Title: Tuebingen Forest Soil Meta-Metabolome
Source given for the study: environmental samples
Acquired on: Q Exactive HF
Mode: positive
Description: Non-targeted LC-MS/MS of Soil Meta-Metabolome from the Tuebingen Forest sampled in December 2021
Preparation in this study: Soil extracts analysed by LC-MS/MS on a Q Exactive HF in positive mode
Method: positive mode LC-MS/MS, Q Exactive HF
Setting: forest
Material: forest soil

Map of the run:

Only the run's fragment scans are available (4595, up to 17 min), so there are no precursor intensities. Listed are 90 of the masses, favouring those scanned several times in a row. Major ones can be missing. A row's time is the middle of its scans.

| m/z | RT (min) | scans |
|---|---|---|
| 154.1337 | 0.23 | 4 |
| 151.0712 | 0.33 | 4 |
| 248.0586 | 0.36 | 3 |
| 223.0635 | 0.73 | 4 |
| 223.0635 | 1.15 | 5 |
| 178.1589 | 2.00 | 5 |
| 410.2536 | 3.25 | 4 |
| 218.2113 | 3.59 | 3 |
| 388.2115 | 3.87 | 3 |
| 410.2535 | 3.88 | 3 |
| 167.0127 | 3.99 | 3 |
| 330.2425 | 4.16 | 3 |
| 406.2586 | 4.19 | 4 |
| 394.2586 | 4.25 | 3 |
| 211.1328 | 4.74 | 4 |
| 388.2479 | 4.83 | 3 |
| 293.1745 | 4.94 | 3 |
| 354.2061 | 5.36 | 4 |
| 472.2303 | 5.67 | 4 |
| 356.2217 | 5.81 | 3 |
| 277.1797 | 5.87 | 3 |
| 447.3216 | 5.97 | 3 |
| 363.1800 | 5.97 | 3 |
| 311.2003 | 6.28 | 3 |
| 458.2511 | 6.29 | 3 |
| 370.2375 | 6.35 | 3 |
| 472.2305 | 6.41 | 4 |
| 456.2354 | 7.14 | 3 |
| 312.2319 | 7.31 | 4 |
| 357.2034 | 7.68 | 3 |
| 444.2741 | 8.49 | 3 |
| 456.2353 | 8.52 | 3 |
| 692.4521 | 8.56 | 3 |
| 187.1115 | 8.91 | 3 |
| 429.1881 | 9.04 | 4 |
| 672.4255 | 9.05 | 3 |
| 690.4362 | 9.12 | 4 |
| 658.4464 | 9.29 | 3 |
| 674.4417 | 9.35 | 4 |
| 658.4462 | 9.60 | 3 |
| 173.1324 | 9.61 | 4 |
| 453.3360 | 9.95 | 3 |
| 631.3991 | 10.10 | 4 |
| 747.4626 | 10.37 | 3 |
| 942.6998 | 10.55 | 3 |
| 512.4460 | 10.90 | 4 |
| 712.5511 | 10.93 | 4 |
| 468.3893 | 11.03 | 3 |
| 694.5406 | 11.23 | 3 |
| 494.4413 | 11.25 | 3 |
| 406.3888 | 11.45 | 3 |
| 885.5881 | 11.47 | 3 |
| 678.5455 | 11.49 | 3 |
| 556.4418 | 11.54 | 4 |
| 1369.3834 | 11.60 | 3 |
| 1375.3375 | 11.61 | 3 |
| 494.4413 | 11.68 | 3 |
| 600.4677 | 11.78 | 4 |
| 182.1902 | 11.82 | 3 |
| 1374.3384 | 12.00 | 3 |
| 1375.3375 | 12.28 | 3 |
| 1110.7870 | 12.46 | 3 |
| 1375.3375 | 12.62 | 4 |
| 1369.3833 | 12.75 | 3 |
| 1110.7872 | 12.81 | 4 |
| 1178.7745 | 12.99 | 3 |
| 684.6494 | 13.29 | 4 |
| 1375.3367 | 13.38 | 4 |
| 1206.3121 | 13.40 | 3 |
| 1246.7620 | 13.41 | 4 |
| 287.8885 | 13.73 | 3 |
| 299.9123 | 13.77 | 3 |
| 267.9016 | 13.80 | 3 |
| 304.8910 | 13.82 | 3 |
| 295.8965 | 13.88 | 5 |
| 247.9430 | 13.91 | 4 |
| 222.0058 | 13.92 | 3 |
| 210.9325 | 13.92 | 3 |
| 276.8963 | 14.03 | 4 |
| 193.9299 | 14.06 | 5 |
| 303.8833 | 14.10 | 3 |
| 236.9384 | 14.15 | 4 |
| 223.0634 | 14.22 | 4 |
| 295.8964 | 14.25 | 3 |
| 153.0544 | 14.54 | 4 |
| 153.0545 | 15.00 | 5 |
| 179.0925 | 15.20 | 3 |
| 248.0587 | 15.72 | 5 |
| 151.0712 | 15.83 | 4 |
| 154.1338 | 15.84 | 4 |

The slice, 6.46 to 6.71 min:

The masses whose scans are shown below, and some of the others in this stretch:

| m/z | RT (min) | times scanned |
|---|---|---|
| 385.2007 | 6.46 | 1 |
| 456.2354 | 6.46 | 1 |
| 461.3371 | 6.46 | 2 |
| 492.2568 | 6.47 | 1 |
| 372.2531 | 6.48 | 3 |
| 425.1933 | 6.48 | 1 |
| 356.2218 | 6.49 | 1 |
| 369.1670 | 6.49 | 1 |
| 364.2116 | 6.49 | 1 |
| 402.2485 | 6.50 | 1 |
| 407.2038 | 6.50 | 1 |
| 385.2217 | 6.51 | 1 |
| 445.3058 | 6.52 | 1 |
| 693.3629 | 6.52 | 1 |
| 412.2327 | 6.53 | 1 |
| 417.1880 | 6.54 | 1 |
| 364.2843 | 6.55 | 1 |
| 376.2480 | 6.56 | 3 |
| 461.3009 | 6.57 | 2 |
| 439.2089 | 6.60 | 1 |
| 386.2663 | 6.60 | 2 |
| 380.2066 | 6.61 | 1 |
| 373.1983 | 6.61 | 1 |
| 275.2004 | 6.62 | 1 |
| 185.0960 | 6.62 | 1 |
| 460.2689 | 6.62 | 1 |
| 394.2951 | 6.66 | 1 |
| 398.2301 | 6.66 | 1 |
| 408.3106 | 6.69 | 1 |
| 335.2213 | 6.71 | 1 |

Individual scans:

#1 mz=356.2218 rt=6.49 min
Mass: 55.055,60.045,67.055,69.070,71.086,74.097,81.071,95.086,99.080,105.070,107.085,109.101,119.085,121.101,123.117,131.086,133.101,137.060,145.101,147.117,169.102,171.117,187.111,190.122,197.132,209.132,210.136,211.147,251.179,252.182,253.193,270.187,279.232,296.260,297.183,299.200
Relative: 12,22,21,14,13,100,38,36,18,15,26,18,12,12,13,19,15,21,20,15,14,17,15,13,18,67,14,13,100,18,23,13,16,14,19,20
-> Best ion formula, uncertain: C22H30NO3+. Estimated probability 0.58.
Peak formulas, by exact mass: 299.200 C20H27O2+ (loss of C2H3NO) | 251.179 C19H23+ | 211.147 C16H19+ | 209.132 C16H17+ | 197.132 C15H17+ | 190.122 C12H16NO+ | 187.111 C13H15O+ | 169.102 C13H13+ | 137.060 C8H9O2+ | 123.117 C9H15+ | 119.085 C9H11+ | 109.101 C8H13+ | 107.085 C8H11+ | 105.070 C8H9+ | 99.080 C6H11O+ | 95.086 C7H11+ | 81.071 C6H9+ | 74.097 C4H12N+ | 71.086 C5H11+ | 69.070 C5H9+ | 67.055 C5H7+ | 60.045 C2H6NO+ | 55.055 C4H7+

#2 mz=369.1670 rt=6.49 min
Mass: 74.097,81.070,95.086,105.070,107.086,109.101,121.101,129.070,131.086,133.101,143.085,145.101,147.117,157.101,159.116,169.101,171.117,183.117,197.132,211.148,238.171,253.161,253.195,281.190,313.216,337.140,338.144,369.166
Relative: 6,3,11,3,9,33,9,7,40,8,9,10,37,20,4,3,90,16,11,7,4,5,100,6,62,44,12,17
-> Likely formula C20H26O5 ([M+Na]+, ion C20H26NaO5+). Another ion of the same compound would help confirm this. Estimated probability 0.83.
Peak formulas, by exact mass: 369.166 C20H26NaO5+ (precursor) | 337.140 C19H22NaO4+ (loss of CH4O) | 211.148 C16H19+ | 197.132 C15H17+ | 183.117 C14H15+ | 157.101 C12H13+ | 143.085 C11H11+ | 129.070 C10H9+ | 109.101 C8H13+ | 107.086 C8H11+ | 95.086 C7H11+

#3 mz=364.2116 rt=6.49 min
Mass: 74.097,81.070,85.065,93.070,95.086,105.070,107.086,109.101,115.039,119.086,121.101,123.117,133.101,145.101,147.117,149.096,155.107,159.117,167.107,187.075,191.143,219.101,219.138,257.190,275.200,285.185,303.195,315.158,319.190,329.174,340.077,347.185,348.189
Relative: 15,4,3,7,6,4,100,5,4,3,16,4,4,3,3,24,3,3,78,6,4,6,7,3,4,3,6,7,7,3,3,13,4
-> Elutes with scan 2, and together they fit one molecule, C20H26O5, as [M+Na]+ there and [M+NH4]+ here. So this ion is probably C20H30NO5+.
Peak formulas, by exact mass: 347.185 C20H27O5+ (loss of NH3) | 319.190 C19H27O4+ (loss of CH3NO) | 303.195 C19H27O3+ (loss of CH3NO2) | 219.138 C14H19O2+ | 219.101 C13H15O3+ | 187.075 C12H11O2+ | 167.107 C10H15O2+ | 149.096 C10H13O+ | 109.101 C8H13+ | 107.086 C8H11+ | 105.070 C8H9+ | 95.086 C7H11+ | 93.070 C7H9+

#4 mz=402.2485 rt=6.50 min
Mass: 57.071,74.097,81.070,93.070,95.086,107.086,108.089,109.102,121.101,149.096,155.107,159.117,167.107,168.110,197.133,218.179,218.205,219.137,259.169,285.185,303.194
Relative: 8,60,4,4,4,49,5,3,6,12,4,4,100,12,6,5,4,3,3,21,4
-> Best ion formula, uncertain: C20H36NO7+. Estimated probability 0.82.
Peak formulas, by exact mass: 285.185 C19H25O2+ | 197.133 C15H17+ | 167.107 C10H15O2+ | 149.096 C10H13O+ | 107.086 C8H11+ | 95.086 C7H11+ | 93.070 C7H9+ | 57.071 C4H9+

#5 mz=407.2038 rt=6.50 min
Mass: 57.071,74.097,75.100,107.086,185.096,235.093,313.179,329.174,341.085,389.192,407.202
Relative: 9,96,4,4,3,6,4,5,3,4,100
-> Likely formula C20H32O7 ([M+Na]+, ion C20H32NaO7+).

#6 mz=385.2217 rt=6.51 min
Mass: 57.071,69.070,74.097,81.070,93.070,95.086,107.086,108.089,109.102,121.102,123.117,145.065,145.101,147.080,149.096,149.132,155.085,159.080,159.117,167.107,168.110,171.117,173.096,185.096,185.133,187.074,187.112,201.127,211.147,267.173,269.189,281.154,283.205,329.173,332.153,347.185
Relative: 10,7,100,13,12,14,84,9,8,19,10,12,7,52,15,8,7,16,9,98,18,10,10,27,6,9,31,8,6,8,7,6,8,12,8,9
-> Comes out with scan 5, and the two masses fit one molecule, C20H32O7, as [M+Na]+ there and [M+H]+ here. That would make the ion C20H33O7+.
Peak formulas, by exact mass: 281.154 C19H21O2+ | 211.147 C16H19+ | 201.127 C14H17O+ | 187.112 C13H15O+ | 185.133 C14H17+ | 185.096 C13H13O+ | 173.096 C12H13O+ | 167.107 C10H15O2+ | 159.080 C11H11O+ | 155.085 C12H11+ | 149.132 C11H17+ | 149.096 C10H13O+ | 147.080 C10H11O+ | 145.065 C10H9O+ | 123.117 C9H15+ | 109.102 C8H13+ | 107.086 C8H11+ | 95.086 C7H11+ | 93.070 C7H9+ | 81.070 C6H9+ | 69.070 C5H9+ | 57.071 C4H9+

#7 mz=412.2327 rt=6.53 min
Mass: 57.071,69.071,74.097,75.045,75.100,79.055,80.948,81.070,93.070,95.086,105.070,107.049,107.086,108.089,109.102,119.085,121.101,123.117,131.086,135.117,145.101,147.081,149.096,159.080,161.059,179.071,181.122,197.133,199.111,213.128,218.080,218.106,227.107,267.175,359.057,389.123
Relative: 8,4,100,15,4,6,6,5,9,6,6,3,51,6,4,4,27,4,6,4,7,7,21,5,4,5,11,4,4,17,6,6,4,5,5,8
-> Best ion formula, uncertain: C21H34NO7+. Estimated probability 0.74.
Peak formulas, by exact mass: 267.175 C19H23O+ | 213.128 C15H17O+ | 181.122 C11H17O2+ | 179.071 C10H11O3+ | 159.080 C11H11O+ | 149.096 C10H13O+ | 147.081 C10H11O+ | 107.086 C8H11+ | 105.070 C8H9+ | 95.086 C7H11+ | 93.070 C7H9+ | 81.070 C6H9+ | 79.055 C6H7+ | 75.045 C3H7O2+ | 74.097 C4H12N+ | 69.071 C5H9+ | 57.071 C4H9+

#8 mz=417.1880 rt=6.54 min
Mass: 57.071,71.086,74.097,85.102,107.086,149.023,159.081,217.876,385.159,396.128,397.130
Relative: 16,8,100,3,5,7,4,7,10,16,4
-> Best ion formula, uncertain: C21H30NaO7+. Another ion of the same compound would help confirm this. Much of the strong signal is not assigned to this ion.

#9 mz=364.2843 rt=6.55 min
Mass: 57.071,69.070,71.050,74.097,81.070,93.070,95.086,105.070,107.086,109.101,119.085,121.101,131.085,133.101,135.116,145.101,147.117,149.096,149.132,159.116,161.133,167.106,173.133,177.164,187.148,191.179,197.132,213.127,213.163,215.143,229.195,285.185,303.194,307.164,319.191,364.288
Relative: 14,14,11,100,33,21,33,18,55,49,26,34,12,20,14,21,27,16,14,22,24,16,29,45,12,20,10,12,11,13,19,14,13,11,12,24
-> Ion formula C22H38NO3+; adduct and structure open. Estimated probability 1.00.
Peak formulas, by exact mass: 364.288 C22H38NO3+ (precursor) | 229.195 C17H25+ | 197.132 C15H17+ | 191.179 C14H23+ | 187.148 C14H19+ | 177.164 C13H21+ | 167.106 C10H15O2+ | 161.133 C12H17+ | 149.132 C11H17+ | 149.096 C10H13O+ | 119.085 C9H11+ | 109.101 C8H13+ | 107.086 C8H11+ | 105.070 C8H9+ | 95.086 C7H11+ | 93.070 C7H9+ | 81.070 C6H9+ | 74.097 C4H12N+ | 71.050 C4H7O+ | 69.070 C5H9+ | 57.071 C4H9+

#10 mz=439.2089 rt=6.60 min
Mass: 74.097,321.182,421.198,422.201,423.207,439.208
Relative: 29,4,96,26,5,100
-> Likely formula C24H32O6 ([M+Na]+, ion C24H32NaO6+). Estimated probability 0.98. Likely class: Prenol lipids.
Peak formulas, by exact mass: 439.208 C24H32NaO6+ (precursor) | 421.198 C24H30NaO5+ (loss of H2O) | 321.182 C20H26NaO2+

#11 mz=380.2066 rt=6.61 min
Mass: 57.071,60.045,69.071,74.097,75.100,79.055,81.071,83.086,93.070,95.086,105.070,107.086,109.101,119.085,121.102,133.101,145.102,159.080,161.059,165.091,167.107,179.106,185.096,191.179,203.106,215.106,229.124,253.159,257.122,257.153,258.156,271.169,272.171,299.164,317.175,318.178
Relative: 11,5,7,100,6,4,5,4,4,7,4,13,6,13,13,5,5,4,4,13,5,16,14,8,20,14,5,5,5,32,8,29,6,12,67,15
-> Ion formula C20H30NO6+; adduct and structure open. Estimated probability 1.00.
Peak formulas, by exact mass: 317.175 C19H25O4+ (loss of CH5NO2) | 299.164 C19H23O3+ | 271.169 C18H23O2+ | 257.153 C17H21O2+ | 253.159 C18H21O+ | 203.106 C13H15O2+ | 191.179 C14H23+ | 185.096 C13H13O+ | 179.106 C11H15O2+ | 167.107 C10H15O2+ | 165.091 C10H13O2+ | 161.059 C10H9O2+ | 159.080 C11H11O+ | 119.085 C9H11+ | 109.101 C8H13+ | 107.086 C8H11+ | 95.086 C7H11+ | 81.071 C6H9+ | 69.071 C5H9+ | 57.071 C4H9+

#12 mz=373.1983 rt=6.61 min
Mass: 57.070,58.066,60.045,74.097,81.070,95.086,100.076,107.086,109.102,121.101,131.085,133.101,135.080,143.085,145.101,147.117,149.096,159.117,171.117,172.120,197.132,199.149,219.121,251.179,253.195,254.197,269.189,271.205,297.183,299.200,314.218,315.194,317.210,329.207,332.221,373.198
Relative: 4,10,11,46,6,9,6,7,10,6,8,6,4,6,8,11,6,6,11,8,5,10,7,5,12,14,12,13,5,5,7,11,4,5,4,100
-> Likely formula C20H30O5 ([M+Na]+, ion C20H30NaO5+). Estimated probability 0.93.
Peak formulas, by exact mass: 373.198 C20H30NaO5+ (precursor) | 315.194 C18H28NaO3+ (loss of C2H2O2) | 299.200 C20H27O2+ | 297.183 C18H26NaO2+ (loss of C2H4O3) | 271.205 C19H27O+ | 269.189 C19H25O+ | 253.195 C19H25+ | 251.179 C19H23+ | 199.149 C15H19+ | 197.132 C15H17+ | 149.096 C10H13O+ | 143.085 C11H11+ | 135.080 C9H11O+ | 109.102 C8H13+ | 107.086 C8H11+ | 95.086 C7H11+ | 81.070 C6H9+ | 57.070 C4H9+

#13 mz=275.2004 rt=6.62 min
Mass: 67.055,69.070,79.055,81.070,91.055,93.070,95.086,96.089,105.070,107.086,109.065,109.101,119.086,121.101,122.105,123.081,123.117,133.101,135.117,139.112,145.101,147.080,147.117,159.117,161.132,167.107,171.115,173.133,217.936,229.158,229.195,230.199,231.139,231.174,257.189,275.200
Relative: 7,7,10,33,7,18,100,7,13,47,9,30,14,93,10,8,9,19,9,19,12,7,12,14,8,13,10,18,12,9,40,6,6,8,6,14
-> Ion formula C18H27O2+; adduct and structure open. Estimated probability 1.00.
Peak formulas, by exact mass: 275.200 C18H27O2+ (precursor) | 231.174 C16H23O+ (loss of C2H4O) | 231.139 C15H19O2+ (loss of C3H8) | 229.195 C17H25+ (loss of CH2O2) | 229.158 C16H21O+ (loss of C2H6O) | 167.107 C10H15O2+ | 161.132 C12H17+ | 147.080 C10H11O+ | 139.112 C9H15O+ | 123.117 C9H15+ | 123.081 C8H11O+ | 119.086 C9H11+ | 109.101 C8H13+ | 109.065 C7H9O+ | 107.086 C8H11+ | 105.070 C8H9+ | 95.086 C7H11+ | 93.070 C7H9+ | 91.055 C7H7+ | 81.070 C6H9+ | 79.055 C6H7+ | 69.070 C5H9+ | 67.055 C5H7+

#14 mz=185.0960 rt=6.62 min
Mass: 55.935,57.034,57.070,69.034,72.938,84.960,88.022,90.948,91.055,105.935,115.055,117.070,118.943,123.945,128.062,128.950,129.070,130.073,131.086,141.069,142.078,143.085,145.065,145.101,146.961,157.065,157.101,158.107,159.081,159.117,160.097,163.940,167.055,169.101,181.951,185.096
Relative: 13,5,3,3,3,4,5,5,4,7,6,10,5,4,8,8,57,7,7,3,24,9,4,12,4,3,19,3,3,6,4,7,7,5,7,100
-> Ion formula C13H13O+; adduct and structure open. Estimated probability 1.00.
Peak formulas, by exact mass: 185.096 C13H13O+ (precursor) | 159.081 C11H11O+ (loss of C2H2) | 157.101 C12H13+ (loss of CO) | 157.065 C11H9O+ (loss of C2H4) | 145.065 C10H9O+ (loss of C3H4) | 143.085 C11H11+ (loss of C2H2O) | 142.078 C11H10+• | 141.069 C11H9+ (loss of C2H4O) | 129.070 C10H9+ (loss of C3H4O) | 128.062 C10H8+• | 117.070 C9H9+ (loss of C4H4O) | 115.055 C9H7+ (loss of C4H6O) | 91.055 C7H7+ (loss of C6H6O) | 69.034 C4H5O+ | 57.034 C3H5O+

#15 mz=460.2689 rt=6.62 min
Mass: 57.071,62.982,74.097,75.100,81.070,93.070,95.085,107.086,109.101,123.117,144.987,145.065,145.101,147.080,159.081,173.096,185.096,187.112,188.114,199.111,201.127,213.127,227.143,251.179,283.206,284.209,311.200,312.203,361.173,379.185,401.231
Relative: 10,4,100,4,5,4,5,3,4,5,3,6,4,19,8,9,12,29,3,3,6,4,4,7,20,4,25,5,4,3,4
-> Best ion formula, uncertain: C26H38NO6+. Estimated probability 0.82.
Peak formulas, by exact mass: 311.200 C21H27O2+ | 283.206 C20H27O+ | 227.143 C16H19O+ | 201.127 C14H17O+ | 187.112 C13H15O+ | 185.096 C13H13O+ | 173.096 C12H13O+ | 159.081 C11H11O+ | 147.080 C10H11O+ | 145.065 C10H9O+ | 123.117 C9H15+ | 109.101 C8H13+ | 95.085 C7H11+ | 81.070 C6H9+ | 74.097 C4H12N+ | 57.071 C4H9+

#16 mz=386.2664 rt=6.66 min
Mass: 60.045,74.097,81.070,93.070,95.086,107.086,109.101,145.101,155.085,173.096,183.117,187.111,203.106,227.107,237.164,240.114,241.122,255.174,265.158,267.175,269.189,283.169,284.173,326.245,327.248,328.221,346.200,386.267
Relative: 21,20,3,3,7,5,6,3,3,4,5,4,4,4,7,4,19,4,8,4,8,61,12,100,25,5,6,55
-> Likely formula C22H37NO3 ([M+Na]+, ion C22H37NNaO3+). This scan alone may not settle the call. Estimated probability 0.86.
Peak formulas, by exact mass: 386.267 C22H37NNaO3+ (precursor) | 326.245 C20H33NNaO+ (loss of C2H4O2) | 269.189 C19H25O+ | 183.117 C14H15+ | 173.096 C12H13O+ | 109.101 C8H13+ | 107.086 C8H11+ | 95.086 C7H11+ | 74.097 C4H12N+ | 60.045 C2H6NO+

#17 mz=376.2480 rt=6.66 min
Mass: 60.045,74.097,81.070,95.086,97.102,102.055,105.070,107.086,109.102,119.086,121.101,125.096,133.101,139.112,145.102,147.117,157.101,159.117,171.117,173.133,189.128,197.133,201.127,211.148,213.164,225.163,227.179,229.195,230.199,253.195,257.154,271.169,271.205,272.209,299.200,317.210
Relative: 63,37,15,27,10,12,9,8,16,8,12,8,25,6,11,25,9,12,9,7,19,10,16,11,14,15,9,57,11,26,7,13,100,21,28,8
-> Best ion formula, uncertain: C22H34NO4+. Estimated probability 0.79.
Peak formulas, by exact mass: 317.210 C20H29O3+ (loss of C2H5NO) | 299.200 C20H27O2+ (loss of C2H7NO2) | 271.205 C19H27O+ | 271.169 C18H23O2+ | 257.154 C17H21O2+ | 253.195 C19H25+ | 229.195 C17H25+ | 225.163 C17H21+ | 213.164 C16H21+ | 211.148 C16H19+ | 201.127 C14H17O+ | 197.133 C15H17+ | 189.128 C13H17O+ | 157.101 C12H13+ | 139.112 C9H15O+ | 125.096 C8H13O+ | 119.086 C9H11+ | 109.102 C8H13+ | 107.086 C8H11+ | 105.070 C8H9+ | 102.055 C4H8NO2+ | 97.102 C7H13+ | 95.086 C7H11+ | 81.070 C6H9+ | 74.097 C4H12N+ | 60.045 C2H6NO+

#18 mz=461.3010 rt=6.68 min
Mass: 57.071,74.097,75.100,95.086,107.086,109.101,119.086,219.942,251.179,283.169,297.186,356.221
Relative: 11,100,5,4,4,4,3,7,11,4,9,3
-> Best ion formula, uncertain: C26H41N2O5+. Another ion of the same compound would help confirm this. Estimated probability 0.61.
Peak formulas, by exact mass: 297.186 C20H25O2+ | 283.169 C19H23O2+ | 251.179 C19H23+ | 109.101 C8H13+ | 107.086 C8H11+ | 74.097 C4H12N+ | 57.071 C4H9+

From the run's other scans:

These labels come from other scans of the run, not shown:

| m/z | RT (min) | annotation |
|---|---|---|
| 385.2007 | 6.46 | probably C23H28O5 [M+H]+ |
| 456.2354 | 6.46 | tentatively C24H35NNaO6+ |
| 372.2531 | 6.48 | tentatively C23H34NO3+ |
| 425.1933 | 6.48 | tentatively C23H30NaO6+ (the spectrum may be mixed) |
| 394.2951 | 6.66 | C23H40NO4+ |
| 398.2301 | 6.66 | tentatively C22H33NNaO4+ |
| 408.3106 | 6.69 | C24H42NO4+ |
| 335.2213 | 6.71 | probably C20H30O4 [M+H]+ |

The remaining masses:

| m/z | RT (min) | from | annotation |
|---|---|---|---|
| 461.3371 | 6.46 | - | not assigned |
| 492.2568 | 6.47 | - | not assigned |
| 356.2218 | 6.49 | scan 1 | tentatively C22H30NO3+ |
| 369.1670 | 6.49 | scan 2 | probably C20H26O5 [M+Na]+ |
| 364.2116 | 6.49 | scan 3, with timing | probably [M+NH4]+ of the molecule that gives 369.1670 (C20H26O5) |
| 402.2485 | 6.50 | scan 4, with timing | probably [M+NH4]+ of the molecule that gives 407.2038 (C20H32O7) |
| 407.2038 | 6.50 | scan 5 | probably C20H32O7 [M+Na]+ |
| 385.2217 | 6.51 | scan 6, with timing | probably [M+H]+ of the molecule that gives 407.2038 (C20H32O7) |
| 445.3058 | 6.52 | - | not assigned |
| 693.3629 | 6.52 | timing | probably [2M+H]+ of the molecule that gives 369.1670 (C20H26O5) |
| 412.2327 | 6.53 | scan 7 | tentatively C21H34NO7+ |
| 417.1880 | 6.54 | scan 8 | tentatively C21H30NaO7+ (the spectrum may be mixed) |
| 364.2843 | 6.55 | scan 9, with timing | probably [M+H]+ of the molecule that gives 386.2663 (C22H37NO3) |
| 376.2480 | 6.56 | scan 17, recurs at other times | tentatively C22H34NO4+ (perhaps background, or a peak's tail) |
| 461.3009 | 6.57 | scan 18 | tentatively C26H41N2O5+ |
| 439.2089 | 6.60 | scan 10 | probably C24H32O6 [M+Na]+ |
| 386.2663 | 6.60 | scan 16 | probably C22H37NO3 [M+Na]+ |
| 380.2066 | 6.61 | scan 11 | C20H30NO6+ |
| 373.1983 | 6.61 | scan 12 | probably C20H30O5 [M+Na]+ |
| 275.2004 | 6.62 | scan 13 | C18H27O2+ |
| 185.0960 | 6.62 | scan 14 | C13H13O+ |
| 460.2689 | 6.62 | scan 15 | tentatively C26H38NO6+ |

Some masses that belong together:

- At 6.49 min, 3 masses probably come from one molecule, C20H26O5: 369.1670 [M+Na]+, 364.2116 [M+NH4]+ and 693.3629 [2M+H]+.
- At 6.50 min, 3 masses probably come from one molecule, C20H32O7: 407.2038 [M+Na]+, 385.2217 [M+H]+ and 402.2485 [M+NH4]+.
- At 6.60 min, 2 masses probably come from one molecule, C22H37NO3: 386.2663 [M+Na]+ and 364.2843 [M+H]+.